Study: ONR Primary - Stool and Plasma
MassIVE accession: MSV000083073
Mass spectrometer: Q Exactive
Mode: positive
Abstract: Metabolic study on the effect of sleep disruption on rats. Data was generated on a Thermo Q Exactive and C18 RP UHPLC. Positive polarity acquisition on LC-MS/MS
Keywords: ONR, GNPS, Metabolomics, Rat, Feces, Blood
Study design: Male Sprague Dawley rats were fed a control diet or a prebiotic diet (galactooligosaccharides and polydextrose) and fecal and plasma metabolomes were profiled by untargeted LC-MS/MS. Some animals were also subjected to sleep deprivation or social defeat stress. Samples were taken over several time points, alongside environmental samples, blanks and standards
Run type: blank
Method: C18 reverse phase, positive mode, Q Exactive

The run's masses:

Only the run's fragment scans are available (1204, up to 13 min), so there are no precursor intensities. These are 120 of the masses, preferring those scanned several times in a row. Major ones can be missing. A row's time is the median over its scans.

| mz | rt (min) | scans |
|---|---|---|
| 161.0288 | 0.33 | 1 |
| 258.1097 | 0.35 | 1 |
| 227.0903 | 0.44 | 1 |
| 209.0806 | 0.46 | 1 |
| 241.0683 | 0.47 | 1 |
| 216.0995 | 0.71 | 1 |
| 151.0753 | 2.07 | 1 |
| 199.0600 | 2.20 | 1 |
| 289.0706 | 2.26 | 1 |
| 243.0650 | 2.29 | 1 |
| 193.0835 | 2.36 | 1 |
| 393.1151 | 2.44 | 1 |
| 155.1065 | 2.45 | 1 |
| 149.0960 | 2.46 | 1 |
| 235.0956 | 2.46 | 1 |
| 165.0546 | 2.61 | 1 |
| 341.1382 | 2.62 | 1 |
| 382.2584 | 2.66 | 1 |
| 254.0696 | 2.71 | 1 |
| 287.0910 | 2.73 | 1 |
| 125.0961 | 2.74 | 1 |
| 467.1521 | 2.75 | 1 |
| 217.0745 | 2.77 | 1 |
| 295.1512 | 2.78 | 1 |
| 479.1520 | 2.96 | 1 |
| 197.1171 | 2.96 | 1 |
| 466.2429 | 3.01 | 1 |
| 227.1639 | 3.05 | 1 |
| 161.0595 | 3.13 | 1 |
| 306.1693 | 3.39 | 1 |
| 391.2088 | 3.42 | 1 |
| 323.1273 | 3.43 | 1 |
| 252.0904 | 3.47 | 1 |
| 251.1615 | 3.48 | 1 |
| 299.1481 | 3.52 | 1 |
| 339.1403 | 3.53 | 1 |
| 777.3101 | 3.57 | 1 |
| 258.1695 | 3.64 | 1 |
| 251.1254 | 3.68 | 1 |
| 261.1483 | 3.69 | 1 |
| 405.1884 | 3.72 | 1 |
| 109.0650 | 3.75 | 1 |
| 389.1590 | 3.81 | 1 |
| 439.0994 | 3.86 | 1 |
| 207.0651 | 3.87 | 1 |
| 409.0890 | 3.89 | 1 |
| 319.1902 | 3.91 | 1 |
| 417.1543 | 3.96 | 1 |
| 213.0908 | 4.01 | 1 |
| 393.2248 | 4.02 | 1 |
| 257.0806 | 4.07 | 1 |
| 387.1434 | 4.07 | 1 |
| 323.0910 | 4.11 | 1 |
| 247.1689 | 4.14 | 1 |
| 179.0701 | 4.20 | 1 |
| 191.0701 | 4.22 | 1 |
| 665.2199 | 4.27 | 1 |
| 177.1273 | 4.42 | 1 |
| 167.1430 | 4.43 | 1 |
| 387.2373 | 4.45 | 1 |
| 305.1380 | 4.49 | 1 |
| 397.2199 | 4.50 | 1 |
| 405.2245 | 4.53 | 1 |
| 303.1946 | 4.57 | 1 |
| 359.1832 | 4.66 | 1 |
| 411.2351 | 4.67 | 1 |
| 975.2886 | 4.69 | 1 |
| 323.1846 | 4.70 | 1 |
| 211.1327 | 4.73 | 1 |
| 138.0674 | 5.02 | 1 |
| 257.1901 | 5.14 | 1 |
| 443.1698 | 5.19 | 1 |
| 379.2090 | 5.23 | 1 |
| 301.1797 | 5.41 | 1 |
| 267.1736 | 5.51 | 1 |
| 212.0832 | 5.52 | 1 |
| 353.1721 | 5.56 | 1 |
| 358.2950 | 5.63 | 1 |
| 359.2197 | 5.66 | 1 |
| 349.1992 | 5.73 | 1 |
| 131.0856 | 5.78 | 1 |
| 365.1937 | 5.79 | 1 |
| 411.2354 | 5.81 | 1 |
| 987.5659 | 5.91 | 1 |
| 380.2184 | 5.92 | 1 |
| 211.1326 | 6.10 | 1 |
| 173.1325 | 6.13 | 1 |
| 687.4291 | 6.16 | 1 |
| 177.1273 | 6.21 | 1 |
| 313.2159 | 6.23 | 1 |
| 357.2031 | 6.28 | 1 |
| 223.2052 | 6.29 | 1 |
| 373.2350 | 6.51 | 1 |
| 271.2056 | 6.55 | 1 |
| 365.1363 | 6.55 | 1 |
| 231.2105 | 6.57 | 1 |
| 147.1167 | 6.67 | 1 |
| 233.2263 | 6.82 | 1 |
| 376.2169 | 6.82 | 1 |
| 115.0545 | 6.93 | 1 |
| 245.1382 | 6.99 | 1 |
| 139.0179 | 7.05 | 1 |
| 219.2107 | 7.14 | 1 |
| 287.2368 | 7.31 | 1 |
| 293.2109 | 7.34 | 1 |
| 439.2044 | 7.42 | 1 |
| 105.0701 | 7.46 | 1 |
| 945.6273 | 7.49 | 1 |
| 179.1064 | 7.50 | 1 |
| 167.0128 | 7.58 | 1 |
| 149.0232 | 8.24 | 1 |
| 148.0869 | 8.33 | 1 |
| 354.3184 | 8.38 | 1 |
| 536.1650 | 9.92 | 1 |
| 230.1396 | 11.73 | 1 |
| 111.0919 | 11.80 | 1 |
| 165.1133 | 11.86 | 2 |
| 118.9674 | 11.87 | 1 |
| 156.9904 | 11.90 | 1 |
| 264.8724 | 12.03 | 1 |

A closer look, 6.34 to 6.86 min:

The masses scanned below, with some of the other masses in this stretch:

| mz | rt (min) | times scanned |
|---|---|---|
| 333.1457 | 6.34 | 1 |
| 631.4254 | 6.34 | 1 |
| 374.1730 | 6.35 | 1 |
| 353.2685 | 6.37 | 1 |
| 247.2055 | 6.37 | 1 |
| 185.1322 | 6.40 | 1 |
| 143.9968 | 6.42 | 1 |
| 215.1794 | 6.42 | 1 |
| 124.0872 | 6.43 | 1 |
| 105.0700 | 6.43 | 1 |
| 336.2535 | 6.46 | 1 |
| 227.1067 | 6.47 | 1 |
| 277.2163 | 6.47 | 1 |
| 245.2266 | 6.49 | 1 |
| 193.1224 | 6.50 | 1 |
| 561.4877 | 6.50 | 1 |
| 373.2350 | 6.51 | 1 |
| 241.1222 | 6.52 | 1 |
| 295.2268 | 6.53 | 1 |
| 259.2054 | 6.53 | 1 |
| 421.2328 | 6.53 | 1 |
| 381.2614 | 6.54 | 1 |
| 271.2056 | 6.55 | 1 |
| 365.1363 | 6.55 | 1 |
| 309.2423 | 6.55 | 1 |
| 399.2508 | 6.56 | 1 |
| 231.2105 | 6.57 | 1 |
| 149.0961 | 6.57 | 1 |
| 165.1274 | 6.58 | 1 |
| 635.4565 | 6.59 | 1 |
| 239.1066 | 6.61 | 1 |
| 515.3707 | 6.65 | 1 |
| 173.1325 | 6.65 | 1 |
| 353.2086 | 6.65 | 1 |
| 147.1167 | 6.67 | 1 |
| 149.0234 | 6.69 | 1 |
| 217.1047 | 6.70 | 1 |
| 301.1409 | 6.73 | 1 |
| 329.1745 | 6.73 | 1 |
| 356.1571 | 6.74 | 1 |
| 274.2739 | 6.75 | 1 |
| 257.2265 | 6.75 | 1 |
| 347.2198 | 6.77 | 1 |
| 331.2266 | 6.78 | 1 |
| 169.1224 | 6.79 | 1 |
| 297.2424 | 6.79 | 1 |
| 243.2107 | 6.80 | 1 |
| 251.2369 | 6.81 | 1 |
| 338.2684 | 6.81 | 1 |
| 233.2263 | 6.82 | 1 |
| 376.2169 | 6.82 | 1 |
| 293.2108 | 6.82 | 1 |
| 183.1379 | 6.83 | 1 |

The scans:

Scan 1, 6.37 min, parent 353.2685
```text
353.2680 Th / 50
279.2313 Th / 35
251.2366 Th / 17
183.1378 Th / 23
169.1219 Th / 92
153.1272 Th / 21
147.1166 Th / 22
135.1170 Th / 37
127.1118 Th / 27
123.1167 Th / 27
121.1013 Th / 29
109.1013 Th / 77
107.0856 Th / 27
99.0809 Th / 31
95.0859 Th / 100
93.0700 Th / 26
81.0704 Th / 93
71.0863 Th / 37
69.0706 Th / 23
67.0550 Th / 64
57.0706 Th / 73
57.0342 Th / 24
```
The ion is C21H37O4+.
Assigned peaks:
353.2680 C21H37O4+ precursor
183.1378 C11H19O2+ (C10H18O2 lost)
169.1219 C10H17O2+ (C11H20O2 lost)
153.1272 C10H17O+
147.1166 C11H15+
135.1170 C10H15+
127.1118 C8H15O+
123.1167 C9H15+
121.1013 C9H13+
109.1013 C8H13+
107.0856 C8H11+
99.0809 C6H11O+
95.0859 C7H11+
93.0700 C7H9+
81.0704 C6H9+
71.0863 C5H11+
69.0706 C5H9+
67.0550 C5H7+
57.0706 C4H9+
57.0342 C3H5O+

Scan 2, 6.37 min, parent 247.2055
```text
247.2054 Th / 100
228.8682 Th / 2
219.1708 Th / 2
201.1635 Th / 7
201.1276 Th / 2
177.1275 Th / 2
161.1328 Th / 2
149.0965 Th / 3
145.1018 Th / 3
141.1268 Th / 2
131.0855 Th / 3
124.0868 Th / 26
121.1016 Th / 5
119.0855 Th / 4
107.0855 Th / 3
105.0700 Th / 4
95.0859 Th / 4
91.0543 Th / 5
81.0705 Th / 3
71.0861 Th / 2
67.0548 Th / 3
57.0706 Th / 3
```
The ion is C17H27O+.
Assigned peaks:
247.2054 C17H27O+ precursor
201.1635 C15H21+ (C2H6O lost)
177.1275 C12H17O+ (C5H10 lost)
161.1328 C12H17+ (C5H10O lost)
149.0965 C10H13O+ (C7H14 lost)
145.1018 C11H13+ (C6H14O lost)
141.1268 C9H17O+ (C8H10 lost)
131.0855 C10H11+ (C7H16O lost)
121.1016 C9H13+ (C8H14O lost)
119.0855 C9H11+ (C8H16O lost)
107.0855 C8H11+ (C9H16O lost)
105.0700 C8H9+ (C9H18O lost)
95.0859 C7H11+ (C10H16O lost)
91.0543 C7H7+ (C10H20O lost)
81.0705 C6H9+ (C11H18O lost)
71.0861 C5H11+ (C12H16O lost)
67.0548 C5H7+ (C12H20O lost)
57.0706 C4H9+ (C13H18O lost)
Possible structures for C17H26O [M+H]+ (probability):
heptadeca-2,4,6,8-tetraenal, CCCCCCCCC=CC=CC=CC=CC=O: 0.06
something else: 0.94

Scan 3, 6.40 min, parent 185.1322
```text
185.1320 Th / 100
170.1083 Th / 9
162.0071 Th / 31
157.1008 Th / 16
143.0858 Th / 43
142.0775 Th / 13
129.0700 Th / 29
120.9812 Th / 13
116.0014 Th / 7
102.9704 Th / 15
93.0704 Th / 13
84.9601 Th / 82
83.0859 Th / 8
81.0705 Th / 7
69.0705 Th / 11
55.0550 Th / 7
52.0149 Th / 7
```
Best ion formula, uncertain: C14H17+.

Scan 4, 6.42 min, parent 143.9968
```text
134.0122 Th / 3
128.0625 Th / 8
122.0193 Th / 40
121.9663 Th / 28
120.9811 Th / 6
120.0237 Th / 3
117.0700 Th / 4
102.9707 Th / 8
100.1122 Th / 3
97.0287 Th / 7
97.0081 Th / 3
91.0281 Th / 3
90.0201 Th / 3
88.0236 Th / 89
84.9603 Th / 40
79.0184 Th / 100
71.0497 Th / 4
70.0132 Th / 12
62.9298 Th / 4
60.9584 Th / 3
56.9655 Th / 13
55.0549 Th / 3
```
By mass alone: 97.0287 C5H5O2+, 79.0184 C5H3O+.

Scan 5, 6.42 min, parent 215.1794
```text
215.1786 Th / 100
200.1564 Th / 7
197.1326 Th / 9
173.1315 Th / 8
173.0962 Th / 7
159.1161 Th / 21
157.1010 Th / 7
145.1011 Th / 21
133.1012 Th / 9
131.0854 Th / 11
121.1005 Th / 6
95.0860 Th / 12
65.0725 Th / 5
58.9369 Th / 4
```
Ion C16H23+, likely [M+H-H2O]+ of C16H24O; structure open. This scan alone may not settle the call.
Assigned peaks:
215.1786 C16H23+ precursor
200.1564 C15H20+•
157.1010 C12H13+ (C4H10 lost)
145.1011 C11H13+ (C5H10 lost)
133.1012 C10H13+ (C6H10 lost)
131.0854 C10H11+ (C6H12 lost)
95.0860 C7H11+ (C9H12 lost)

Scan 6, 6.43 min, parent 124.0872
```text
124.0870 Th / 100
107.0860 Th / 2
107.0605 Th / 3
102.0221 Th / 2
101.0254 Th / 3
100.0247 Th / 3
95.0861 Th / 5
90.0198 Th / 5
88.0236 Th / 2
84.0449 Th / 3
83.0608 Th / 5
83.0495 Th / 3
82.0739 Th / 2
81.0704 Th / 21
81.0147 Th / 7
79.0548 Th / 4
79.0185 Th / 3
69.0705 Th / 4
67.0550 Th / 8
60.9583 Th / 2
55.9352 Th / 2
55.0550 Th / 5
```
Ion C6H10N3+, likely [M+H]+ of C6H9N3; structure open.

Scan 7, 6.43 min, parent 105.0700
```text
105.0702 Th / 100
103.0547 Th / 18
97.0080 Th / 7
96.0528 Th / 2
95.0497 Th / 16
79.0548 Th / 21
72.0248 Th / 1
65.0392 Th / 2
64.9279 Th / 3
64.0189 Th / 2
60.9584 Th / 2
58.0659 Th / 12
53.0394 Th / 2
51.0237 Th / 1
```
The ion is C8H9+. May be an in-source fragment.

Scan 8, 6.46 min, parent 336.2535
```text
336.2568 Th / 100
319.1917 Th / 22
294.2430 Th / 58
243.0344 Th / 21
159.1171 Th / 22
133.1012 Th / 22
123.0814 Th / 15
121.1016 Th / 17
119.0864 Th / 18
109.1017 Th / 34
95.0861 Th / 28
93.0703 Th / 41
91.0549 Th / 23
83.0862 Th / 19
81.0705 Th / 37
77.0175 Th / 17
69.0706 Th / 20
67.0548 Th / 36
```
The ion is C20H34NO3+.
Assigned peaks:
336.2568 C20H34NO3+ precursor
294.2430 C18H32NO2+ (C2H2O lost)
159.1171 C12H15+ (C8H19NO3 lost)
133.1012 C10H13+
123.0814 C8H11O+
121.1016 C9H13+
119.0864 C9H11+
109.1017 C8H13+
95.0861 C7H11+
93.0703 C7H9+
91.0549 C7H7+
83.0862 C6H11+
81.0705 C6H9+
69.0706 C5H9+
67.0548 C5H7+

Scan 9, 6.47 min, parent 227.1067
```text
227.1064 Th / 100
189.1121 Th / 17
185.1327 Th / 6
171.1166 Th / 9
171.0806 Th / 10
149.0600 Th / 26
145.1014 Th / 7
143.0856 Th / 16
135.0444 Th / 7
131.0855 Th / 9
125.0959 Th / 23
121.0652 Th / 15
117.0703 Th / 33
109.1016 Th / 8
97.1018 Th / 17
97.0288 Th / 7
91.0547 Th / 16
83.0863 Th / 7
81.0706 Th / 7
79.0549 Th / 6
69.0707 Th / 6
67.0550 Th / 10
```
The ion is C15H15O2+.
Assigned peaks:
227.1064 C15H15O2+ precursor
171.1166 C13H15+ (C2O2 lost)
171.0806 C12H11O+ (C3H4O lost)
149.0600 C9H9O2+ (C6H6 lost)
145.1014 C11H13+ (C4H2O2 lost)
143.0856 C11H11+ (C4H4O2 lost)
135.0444 C8H7O2+ (C7H8 lost)
131.0855 C10H11+ (C5H4O2 lost)
121.0652 C8H9O+ (C7H6O lost)
117.0703 C9H9+ (C6H6O2 lost)
97.0288 C5H5O2+ (C10H10 lost)
91.0547 C7H7+ (C8H8O2 lost)
81.0706 C6H9+ (C9H6O2 lost)
79.0549 C6H7+ (C9H8O2 lost)
69.0707 C5H9+ (C10H6O2 lost)
67.0550 C5H7+ (C10H8O2 lost)

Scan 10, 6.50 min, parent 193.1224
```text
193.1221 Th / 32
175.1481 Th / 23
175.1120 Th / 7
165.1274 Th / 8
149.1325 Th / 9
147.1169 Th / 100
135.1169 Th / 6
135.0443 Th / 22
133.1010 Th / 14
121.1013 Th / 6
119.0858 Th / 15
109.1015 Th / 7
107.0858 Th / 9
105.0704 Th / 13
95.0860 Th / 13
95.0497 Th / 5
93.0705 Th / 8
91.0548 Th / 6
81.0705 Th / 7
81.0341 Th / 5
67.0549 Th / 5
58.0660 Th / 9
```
Tentatively Jasmonic acid, CCC=CCC1C(=O)CCC1CC(=O)O or a related isomer (C12H18O3, [M+H-H2O]+).
Assigned peaks:
193.1221 C12H17O2+ precursor
175.1120 C12H15O+ (H2O lost)
165.1274 C11H17O+ (CO lost)
149.1325 C11H17+ (CO2 lost)
147.1169 C11H15+ (CH2O2 lost)
135.1169 C10H15+ (C2H2O2 lost)
135.0443 C8H7O2+ (C4H10 lost)
133.1010 C10H13+ (C2H4O2 lost)
121.1013 C9H13+ (C3H4O2 lost)
119.0858 C9H11+ (C3H6O2 lost)
109.1015 C8H13+ (C4H4O2 lost)
107.0858 C8H11+ (C4H6O2 lost)
105.0704 C8H9+ (C4H8O2 lost)
95.0860 C7H11+ (C5H6O2 lost)
95.0497 C6H7O+ (C6H10O lost)
93.0705 C7H9+ (C5H8O2 lost)
91.0548 C7H7+ (C5H10O2 lost)
81.0705 C6H9+ (C6H8O2 lost)
81.0341 C5H5O+ (C7H12O lost)
67.0549 C5H7+ (C7H10O2 lost)
Possible structures for C12H18O3 [M+H-H2O]+ (probability):
Jasmonic acid, CCC=CCC1C(=O)CCC1CC(=O)O: 0.13
something else: 0.87

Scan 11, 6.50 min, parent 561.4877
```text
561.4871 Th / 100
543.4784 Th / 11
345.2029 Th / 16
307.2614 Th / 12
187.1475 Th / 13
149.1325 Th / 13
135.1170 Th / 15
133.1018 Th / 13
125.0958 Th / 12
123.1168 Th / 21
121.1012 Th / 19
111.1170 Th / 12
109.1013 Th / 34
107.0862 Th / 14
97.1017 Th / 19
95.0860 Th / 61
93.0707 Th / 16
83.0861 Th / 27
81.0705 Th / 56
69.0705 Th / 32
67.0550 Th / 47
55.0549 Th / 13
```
The ion is C36H65O4+.
Assigned peaks:
561.4871 C36H65O4+ precursor
543.4784 C36H63O3+ (H2O lost)
149.1325 C11H17+
135.1170 C10H15+
133.1018 C10H13+
125.0958 C8H13O+
123.1168 C9H15+
121.1012 C9H13+
111.1170 C8H15+
109.1013 C8H13+
107.0862 C8H11+
97.1017 C7H13+
95.0860 C7H11+
93.0707 C7H9+
83.0861 C6H11+
81.0705 C6H9+
69.0705 C5H9+
67.0550 C5H7+
55.0549 C4H7+
Possible structures for C36H66O5 [M+H-H2O]+ (probability):
CCCCCCC(O)CC=CCCCCCCCC(=O)OC(=O)CCCCCCCC=CCC(O)CCCCCC: 0.04
CCCCCC=CCC(CCCCCCCCC(=O)O)OC(CC=CCCCCC)CCCCCCCCC(=O)O: 0.04
CCCCCCC(CC=CCCCCCCCC(=O)O)OC(CC=CCCCCCCCC(=O)O)CCCCCC: 0.04
CCCCCCC(O)CC=CCCCCCCCC(=O)OC(CC=CCCCCCCCC(=O)O)CCCCCC: 0.03
something else: 0.85

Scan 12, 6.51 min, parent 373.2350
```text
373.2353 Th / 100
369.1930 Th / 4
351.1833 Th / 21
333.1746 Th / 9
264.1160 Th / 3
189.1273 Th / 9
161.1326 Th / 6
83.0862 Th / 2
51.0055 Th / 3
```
By mass alone: 161.1326 C12H17+, 83.0862 C6H11+.

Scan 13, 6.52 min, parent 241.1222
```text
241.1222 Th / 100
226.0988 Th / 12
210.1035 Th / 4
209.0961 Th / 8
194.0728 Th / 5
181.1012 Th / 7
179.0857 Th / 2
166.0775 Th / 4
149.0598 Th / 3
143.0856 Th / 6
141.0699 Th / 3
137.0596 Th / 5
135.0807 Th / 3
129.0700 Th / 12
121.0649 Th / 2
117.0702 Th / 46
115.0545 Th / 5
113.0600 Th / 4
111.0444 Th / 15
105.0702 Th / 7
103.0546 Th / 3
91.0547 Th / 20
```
The ion is C16H17O2+.
Assigned peaks:
241.1222 C16H17O2+ precursor
226.0988 C15H14O2+•
209.0961 C15H13O+ (CH4O lost)
194.0728 C14H10O+•
181.1012 C14H13+ (C2H4O2 lost)
179.0857 C14H11+ (C2H6O2 lost)
149.0598 C9H9O2+ (C7H8 lost)
143.0856 C11H11+ (C5H6O2 lost)
141.0699 C11H9+ (C5H8O2 lost)
137.0596 C8H9O2+ (C8H8 lost)
135.0807 C9H11O+ (C7H6O lost)
129.0700 C10H9+ (C6H8O2 lost)
121.0649 C8H9O+ (C8H8O lost)
117.0702 C9H9+ (C7H8O2 lost)
115.0545 C9H7+ (C7H10O2 lost)
113.0600 C6H9O2+ (C10H8 lost)
111.0444 C6H7O2+ (C10H10 lost)
105.0702 C8H9+ (C8H8O2 lost)
103.0546 C8H7+ (C8H10O2 lost)
91.0547 C7H7+ (C9H10O2 lost)

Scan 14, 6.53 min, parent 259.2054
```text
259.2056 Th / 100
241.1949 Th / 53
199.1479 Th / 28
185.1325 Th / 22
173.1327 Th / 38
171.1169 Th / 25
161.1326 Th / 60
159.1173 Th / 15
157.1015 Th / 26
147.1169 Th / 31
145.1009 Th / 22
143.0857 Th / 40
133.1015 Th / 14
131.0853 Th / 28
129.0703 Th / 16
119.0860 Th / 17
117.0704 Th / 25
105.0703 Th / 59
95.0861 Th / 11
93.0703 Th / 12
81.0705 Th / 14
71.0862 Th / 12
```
The ion is C18H27O+.
Assigned peaks:
259.2056 C18H27O+ precursor
241.1949 C18H25+ (H2O lost)
199.1479 C15H19+ (C3H8O lost)
185.1325 C14H17+ (C4H10O lost)
173.1327 C13H17+ (C5H10O lost)
171.1169 C13H15+ (C5H12O lost)
161.1326 C12H17+ (C6H10O lost)
159.1173 C12H15+ (C6H12O lost)
157.1015 C12H13+ (C6H14O lost)
147.1169 C11H15+ (C7H12O lost)
145.1009 C11H13+ (C7H14O lost)
143.0857 C11H11+ (C7H16O lost)
133.1015 C10H13+ (C8H14O lost)
131.0853 C10H11+ (C8H16O lost)
129.0703 C10H9+ (C8H18O lost)
119.0860 C9H11+ (C9H16O lost)
117.0704 C9H9+ (C9H18O lost)
105.0703 C8H9+ (C10H18O lost)
95.0861 C7H11+ (C11H16O lost)
93.0703 C7H9+ (C11H18O lost)
81.0705 C6H9+ (C12H18O lost)
71.0862 C5H11+ (C13H16O lost)

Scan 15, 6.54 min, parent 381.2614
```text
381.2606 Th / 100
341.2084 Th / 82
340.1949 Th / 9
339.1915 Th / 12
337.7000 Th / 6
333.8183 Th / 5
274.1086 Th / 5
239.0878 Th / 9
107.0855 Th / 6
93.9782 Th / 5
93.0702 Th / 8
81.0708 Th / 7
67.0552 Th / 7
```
By mass alone: 107.0855 C8H11+, 93.0702 C7H9+.

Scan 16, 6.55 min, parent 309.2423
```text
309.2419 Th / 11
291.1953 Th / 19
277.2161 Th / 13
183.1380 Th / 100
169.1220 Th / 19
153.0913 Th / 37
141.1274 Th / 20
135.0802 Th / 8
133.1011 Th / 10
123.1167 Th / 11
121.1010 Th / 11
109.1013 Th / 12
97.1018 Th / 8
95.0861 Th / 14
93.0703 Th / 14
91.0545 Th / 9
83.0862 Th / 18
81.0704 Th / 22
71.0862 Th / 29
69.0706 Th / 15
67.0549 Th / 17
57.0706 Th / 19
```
The ion is C19H33O3+.
Assigned peaks:
309.2419 C19H33O3+ precursor
277.2161 C18H29O2+ (CH4O lost)
183.1380 C11H19O2+ (C8H14O lost)
169.1220 C10H17O2+ (C9H16O lost)
153.0913 C9H13O2+ (C10H20O lost)
141.1274 C9H17O+ (C10H16O2 lost)
135.0802 C9H11O+ (C10H22O2 lost)
133.1011 C10H13+ (C9H20O3 lost)
123.1167 C9H15+ (C10H18O3 lost)
121.1010 C9H13+ (C10H20O3 lost)
109.1013 C8H13+
97.1018 C7H13+
95.0861 C7H11+
93.0703 C7H9+
91.0545 C7H7+
83.0862 C6H11+
81.0704 C6H9+
71.0862 C5H11+
69.0706 C5H9+
67.0549 C5H7+
57.0706 C4H9+

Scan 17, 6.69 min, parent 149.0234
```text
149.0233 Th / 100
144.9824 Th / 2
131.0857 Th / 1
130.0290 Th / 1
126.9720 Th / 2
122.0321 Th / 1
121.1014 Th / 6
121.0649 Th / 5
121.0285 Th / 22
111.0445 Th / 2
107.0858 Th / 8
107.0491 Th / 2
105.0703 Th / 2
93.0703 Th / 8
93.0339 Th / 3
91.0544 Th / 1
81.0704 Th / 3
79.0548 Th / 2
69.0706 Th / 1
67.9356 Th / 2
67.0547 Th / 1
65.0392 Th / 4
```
The ion is C8H5O3+.
Assigned peaks:
149.0233 C8H5O3+ precursor
121.0285 C7H5O2+ (CO lost)
93.0339 C6H5O+ (C2O2 lost)
65.0392 C5H5+ (C3O3 lost)

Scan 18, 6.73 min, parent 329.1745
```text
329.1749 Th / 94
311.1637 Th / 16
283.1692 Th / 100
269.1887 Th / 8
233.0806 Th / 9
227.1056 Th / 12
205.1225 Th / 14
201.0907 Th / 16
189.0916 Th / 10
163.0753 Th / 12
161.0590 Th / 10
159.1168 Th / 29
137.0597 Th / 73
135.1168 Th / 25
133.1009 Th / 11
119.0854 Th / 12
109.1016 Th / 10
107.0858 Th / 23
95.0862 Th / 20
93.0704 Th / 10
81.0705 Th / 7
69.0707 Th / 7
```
The ion is C20H25O4+.
Assigned peaks:
329.1749 C20H25O4+ precursor
283.1692 C19H23O2+ (CH2O2 lost)
233.0806 C13H13O4+ (C7H12 lost)
205.1225 C13H17O2+ (C7H8O2 lost)
201.0907 C13H13O2+ (C7H12O2 lost)
189.0916 C12H13O2+ (C8H12O2 lost)
163.0753 C10H11O2+ (C10H14O2 lost)
159.1168 C12H15+ (C8H10O4 lost)
137.0597 C8H9O2+ (C12H16O2 lost)
135.1168 C10H15+ (C10H10O4 lost)
133.1009 C10H13+ (C10H12O4 lost)
119.0854 C9H11+
109.1016 C8H13+
107.0858 C8H11+
95.0862 C7H11+
93.0704 C7H9+
81.0705 C6H9+
69.0707 C5H9+

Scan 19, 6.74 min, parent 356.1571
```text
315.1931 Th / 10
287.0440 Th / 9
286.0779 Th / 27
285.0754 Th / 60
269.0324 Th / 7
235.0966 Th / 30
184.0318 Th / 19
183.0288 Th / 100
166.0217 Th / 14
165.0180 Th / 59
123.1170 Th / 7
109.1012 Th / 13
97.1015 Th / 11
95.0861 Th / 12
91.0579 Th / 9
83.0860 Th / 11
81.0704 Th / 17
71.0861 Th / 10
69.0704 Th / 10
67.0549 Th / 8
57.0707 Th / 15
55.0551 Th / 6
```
By mass alone: 123.1170 C9H15+, 109.1012 C8H13+, 97.1015 C7H13+, 95.0861 C7H11+, 83.0860 C6H11+, 81.0704 C6H9+, 71.0861 C5H11+, 69.0704 C5H9+, 67.0549 C5H7+.

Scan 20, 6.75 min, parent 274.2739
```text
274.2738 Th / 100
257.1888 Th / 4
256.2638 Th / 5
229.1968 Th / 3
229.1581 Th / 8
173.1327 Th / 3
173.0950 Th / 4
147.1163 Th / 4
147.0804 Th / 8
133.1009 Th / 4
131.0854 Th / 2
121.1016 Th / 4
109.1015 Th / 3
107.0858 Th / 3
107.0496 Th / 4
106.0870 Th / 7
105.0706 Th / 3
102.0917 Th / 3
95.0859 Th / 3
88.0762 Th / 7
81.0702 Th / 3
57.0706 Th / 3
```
Best ion formula, uncertain: C16H36NO2+.

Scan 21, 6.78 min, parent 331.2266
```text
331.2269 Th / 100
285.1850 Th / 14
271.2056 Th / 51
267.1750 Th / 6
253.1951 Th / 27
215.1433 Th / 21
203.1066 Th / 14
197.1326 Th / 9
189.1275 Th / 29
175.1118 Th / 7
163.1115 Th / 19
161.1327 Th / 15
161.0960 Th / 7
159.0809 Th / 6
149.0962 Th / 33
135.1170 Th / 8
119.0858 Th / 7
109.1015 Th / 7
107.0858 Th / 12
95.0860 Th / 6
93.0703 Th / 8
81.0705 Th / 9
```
Ion C21H31O3+, likely [M+H]+ of C21H30O3; structure open.
Assigned peaks:
331.2269 C21H31O3+ precursor
285.1850 C19H25O2+ (C2H6O lost)
271.2056 C19H27O+ (C2H4O2 lost)
267.1750 C19H23O+
253.1951 C19H25+ (C2H6O3 lost)
215.1433 C15H19O+ (C6H12O2 lost)
203.1066 C13H15O2+ (C8H16O lost)
197.1326 C15H17+ (C6H14O3 lost)
189.1275 C13H17O+ (C8H14O2 lost)
175.1118 C12H15O+ (C9H16O2 lost)
163.1115 C11H15O+ (C10H16O2 lost)
161.1327 C12H17+ (C9H14O3 lost)
161.0960 C11H13O+ (C10H18O2 lost)
159.0809 C11H11O+ (C10H20O2 lost)
149.0962 C10H13O+ (C11H18O2 lost)
135.1170 C10H15+ (C11H16O3 lost)
119.0858 C9H11+
109.1015 C8H13+
107.0858 C8H11+
95.0860 C7H11+
93.0703 C7H9+
81.0705 C6H9+
Possible structures for C21H30O3 [M+H]+ (probability):
COC(=O)C1(C)CCCC2(C)C3CC4C(=O)CC3(C=C4C)CCC12: 0.06
C=CC1(C)CCC2=C(CCC3C(C)(C(=O)OC)CCCC23C)C1=O: 0.04
something else: 0.90

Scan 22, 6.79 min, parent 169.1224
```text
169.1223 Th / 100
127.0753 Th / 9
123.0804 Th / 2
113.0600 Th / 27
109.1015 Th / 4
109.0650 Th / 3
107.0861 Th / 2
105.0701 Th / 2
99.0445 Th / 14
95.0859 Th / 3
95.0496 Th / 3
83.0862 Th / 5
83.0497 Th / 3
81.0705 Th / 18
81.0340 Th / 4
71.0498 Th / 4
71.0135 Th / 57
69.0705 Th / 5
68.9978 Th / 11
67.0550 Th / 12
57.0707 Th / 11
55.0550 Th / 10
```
The ion is C10H17O2+.
Assigned peaks:
169.1223 C10H17O2+ precursor
127.0753 C7H11O2+ (C3H6 lost)
123.0804 C8H11O+ (C2H6O lost)
113.0600 C6H9O2+ (C4H8 lost)
109.1015 C8H13+ (C2H4O2 lost)
109.0650 C7H9O+ (C3H8O lost)
107.0861 C8H11+ (C2H6O2 lost)
99.0445 C5H7O2+ (C5H10 lost)
95.0859 C7H11+ (C3H6O2 lost)
95.0496 C6H7O+ (C4H10O lost)
83.0862 C6H11+ (C4H6O2 lost)
83.0497 C5H7O+ (C5H10O lost)
81.0705 C6H9+ (C4H8O2 lost)
81.0340 C5H5O+ (C5H12O lost)
71.0498 C4H7O+ (C6H10O lost)
71.0135 C3H3O2+ (C7H14 lost)
69.0705 C5H9+ (C5H8O2 lost)
68.9978 C3HO2+ (C7H16 lost)
67.0550 C5H7+ (C5H10O2 lost)
57.0707 C4H9+ (C6H8O2 lost)
55.0550 C4H7+ (C6H10O2 lost)

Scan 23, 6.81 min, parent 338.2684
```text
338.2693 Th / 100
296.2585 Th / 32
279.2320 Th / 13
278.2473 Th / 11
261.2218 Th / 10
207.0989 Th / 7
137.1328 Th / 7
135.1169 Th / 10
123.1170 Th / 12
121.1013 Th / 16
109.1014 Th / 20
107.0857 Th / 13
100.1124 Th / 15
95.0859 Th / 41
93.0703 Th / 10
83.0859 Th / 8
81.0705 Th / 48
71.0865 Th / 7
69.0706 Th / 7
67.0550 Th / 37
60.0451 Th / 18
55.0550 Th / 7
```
The ion is C20H36NO3+.
Assigned peaks:
338.2693 C20H36NO3+ precursor
296.2585 C18H34NO2+ (C2H2O lost)
279.2320 C18H31O2+ (C2H5NO lost)
261.2218 C18H29O+ (C2H7NO2 lost)
137.1328 C10H17+
135.1169 C10H15+
123.1170 C9H15+
121.1013 C9H13+
109.1014 C8H13+
107.0857 C8H11+
100.1124 C6H14N+
95.0859 C7H11+
93.0703 C7H9+
83.0859 C6H11+
81.0705 C6H9+
71.0865 C5H11+
69.0706 C5H9+
67.0550 C5H7+
60.0451 C2H6NO+
55.0550 C4H7+

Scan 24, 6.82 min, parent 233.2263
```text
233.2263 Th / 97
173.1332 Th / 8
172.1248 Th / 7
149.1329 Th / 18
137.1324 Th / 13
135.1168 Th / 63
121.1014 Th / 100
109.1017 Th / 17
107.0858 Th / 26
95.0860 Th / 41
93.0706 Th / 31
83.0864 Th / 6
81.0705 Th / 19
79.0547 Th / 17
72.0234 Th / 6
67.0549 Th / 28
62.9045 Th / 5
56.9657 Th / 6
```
The ion is C17H29+.
Assigned peaks:
233.2263 C17H29+ precursor
149.1329 C11H17+ (C6H12 lost)
137.1324 C10H17+ (C7H12 lost)
135.1168 C10H15+ (C7H14 lost)
121.1014 C9H13+ (C8H16 lost)
109.1017 C8H13+ (C9H16 lost)
107.0858 C8H11+ (C9H18 lost)
95.0860 C7H11+ (C10H18 lost)
93.0706 C7H9+ (C10H20 lost)
83.0864 C6H11+ (C11H18 lost)
81.0705 C6H9+ (C11H20 lost)
79.0547 C6H7+ (C11H22 lost)
67.0549 C5H7+ (C12H22 lost)

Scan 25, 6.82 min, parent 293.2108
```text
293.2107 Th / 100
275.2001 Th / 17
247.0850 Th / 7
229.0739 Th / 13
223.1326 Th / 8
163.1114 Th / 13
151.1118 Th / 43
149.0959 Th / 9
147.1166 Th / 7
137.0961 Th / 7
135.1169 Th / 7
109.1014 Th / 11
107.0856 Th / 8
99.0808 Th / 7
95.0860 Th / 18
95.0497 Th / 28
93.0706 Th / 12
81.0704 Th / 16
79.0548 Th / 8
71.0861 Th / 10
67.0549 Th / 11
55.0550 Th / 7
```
The ion is C18H29O3+.
Assigned peaks:
293.2107 C18H29O3+ precursor
223.1326 C13H19O3+ (C5H10 lost)
163.1114 C11H15O+ (C7H14O2 lost)
151.1118 C10H15O+ (C8H14O2 lost)
149.0959 C10H13O+ (C8H16O2 lost)
147.1166 C11H15+ (C7H14O3 lost)
137.0961 C9H13O+ (C9H16O2 lost)
135.1169 C10H15+ (C8H14O3 lost)
109.1014 C8H13+ (C10H16O3 lost)
107.0856 C8H11+ (C10H18O3 lost)
99.0808 C6H11O+ (C12H18O2 lost)
95.0860 C7H11+ (C11H18O3 lost)
95.0497 C6H7O+ (C12H22O2 lost)
93.0706 C7H9+
81.0704 C6H9+
79.0548 C6H7+
71.0861 C5H11+
67.0549 C5H7+
55.0550 C4H7+

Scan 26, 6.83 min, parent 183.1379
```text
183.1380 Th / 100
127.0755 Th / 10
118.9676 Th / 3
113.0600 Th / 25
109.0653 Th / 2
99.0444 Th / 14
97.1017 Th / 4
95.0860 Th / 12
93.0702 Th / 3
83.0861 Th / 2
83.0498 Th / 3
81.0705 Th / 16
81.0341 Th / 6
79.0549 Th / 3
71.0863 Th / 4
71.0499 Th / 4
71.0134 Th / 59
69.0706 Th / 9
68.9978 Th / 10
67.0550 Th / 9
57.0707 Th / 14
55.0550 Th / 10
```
The ion is C11H19O2+.
Assigned peaks:
183.1380 C11H19O2+ precursor
127.0755 C7H11O2+ (C4H8 lost)
113.0600 C6H9O2+ (C5H10 lost)
109.0653 C7H9O+ (C4H10O lost)
99.0444 C5H7O2+ (C6H12 lost)
97.1017 C7H13+ (C4H6O2 lost)
95.0860 C7H11+ (C4H8O2 lost)
93.0702 C7H9+ (C4H10O2 lost)
83.0861 C6H11+ (C5H8O2 lost)
83.0498 C5H7O+ (C6H12O lost)
81.0705 C6H9+ (C5H10O2 lost)
81.0341 C5H5O+ (C6H14O lost)
79.0549 C6H7+ (C5H12O2 lost)
71.0863 C5H11+ (C6H8O2 lost)
71.0499 C4H7O+ (C7H12O lost)
71.0134 C3H3O2+ (C8H16 lost)
69.0706 C5H9+ (C6H10O2 lost)
68.9978 C3HO2+ (C8H18 lost)
67.0550 C5H7+ (C6H12O2 lost)
57.0707 C4H9+ (C7H10O2 lost)
55.0550 C4H7+ (C7H12O2 lost)

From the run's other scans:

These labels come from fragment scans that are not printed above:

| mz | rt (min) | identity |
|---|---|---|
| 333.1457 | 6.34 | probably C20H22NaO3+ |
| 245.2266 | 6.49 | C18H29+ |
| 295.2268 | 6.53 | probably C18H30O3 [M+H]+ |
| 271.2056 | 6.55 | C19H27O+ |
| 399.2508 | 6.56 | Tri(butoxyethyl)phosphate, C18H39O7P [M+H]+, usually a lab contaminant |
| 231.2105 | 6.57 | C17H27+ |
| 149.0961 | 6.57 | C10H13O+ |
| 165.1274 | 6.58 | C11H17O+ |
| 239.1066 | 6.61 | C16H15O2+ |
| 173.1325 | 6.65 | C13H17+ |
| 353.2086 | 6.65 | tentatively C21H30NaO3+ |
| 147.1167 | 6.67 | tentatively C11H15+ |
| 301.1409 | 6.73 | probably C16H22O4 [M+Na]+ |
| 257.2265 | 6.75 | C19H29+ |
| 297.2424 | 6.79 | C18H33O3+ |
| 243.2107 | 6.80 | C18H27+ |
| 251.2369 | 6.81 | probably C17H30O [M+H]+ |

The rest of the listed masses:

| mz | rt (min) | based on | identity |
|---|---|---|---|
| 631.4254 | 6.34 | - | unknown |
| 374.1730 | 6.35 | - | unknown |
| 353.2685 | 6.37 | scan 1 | C21H37O4+ |
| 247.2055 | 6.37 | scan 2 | C17H27O+ |
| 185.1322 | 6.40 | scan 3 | tentatively C14H17+ |
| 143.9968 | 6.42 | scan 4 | unknown |
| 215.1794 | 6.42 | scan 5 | probably C16H24O [M+H-H2O]+ |
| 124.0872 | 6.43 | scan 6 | probably C6H9N3 [M+H]+ |
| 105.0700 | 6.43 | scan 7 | probably C8H9+ |
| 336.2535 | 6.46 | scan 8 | C20H34NO3+ |
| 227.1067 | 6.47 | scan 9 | C15H15O2+ |
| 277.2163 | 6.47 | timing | probably [M+H-H2O]+ of the molecule that gives 295.2268 (C18H30O3) |
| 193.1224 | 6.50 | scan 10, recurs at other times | tentatively Jasmonic acid or an isomer, C12H18O3 [M+H-H2O]+ (perhaps background, or a peak's tail) |
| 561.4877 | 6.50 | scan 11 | C36H65O4+ |
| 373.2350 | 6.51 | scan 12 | unknown |
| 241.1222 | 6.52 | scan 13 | C16H17O2+ |
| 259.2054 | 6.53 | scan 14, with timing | probably [M+H-2H2O]+ of the molecule that gives 295.2268 (C18H30O3) |
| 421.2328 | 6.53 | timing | probably [M+Na]+ of the molecule that gives 399.2508 (Tri(butoxyethyl)phosphate), usually a lab contaminant |
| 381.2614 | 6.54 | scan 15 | unknown |
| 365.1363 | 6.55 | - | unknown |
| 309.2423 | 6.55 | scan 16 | C19H33O3+ |
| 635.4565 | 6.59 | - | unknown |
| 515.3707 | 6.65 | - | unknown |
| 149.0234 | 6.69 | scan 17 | C8H5O3+ |
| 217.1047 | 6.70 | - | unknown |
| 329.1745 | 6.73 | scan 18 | C20H25O4+ |
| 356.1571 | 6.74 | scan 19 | unknown |
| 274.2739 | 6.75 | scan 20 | tentatively C16H36NO2+ |
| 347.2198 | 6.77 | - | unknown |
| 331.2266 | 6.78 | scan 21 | probably C21H30O3 [M+H]+ |
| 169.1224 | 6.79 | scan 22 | C10H17O2+ |
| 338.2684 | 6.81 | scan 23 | C20H36NO3+ |
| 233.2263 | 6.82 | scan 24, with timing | probably [M+H-H2O]+ of the molecule that gives 251.2369 (C17H30O) |
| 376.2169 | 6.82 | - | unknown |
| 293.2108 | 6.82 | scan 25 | C18H29O3+ |
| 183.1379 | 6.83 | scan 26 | C11H19O2+ |

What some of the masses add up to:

- At 6.53 min, 3 masses probably come from one molecule, C18H30O3: 295.2268 [M+H]+, 277.2163 [M+H-H2O]+ and 259.2054 [M+H-2H2O]+.
- At 6.56 min, 2 masses probably come from one molecule, Tri(butoxyethyl)phosphate (C18H39O7P), usually a lab contaminant: 399.2508 [M+H]+ and 421.2328 [M+Na]+.
- At 6.81 min, 2 masses probably come from one molecule, C17H30O: 251.2369 [M+H]+ and 233.2263 [M+H-H2O]+.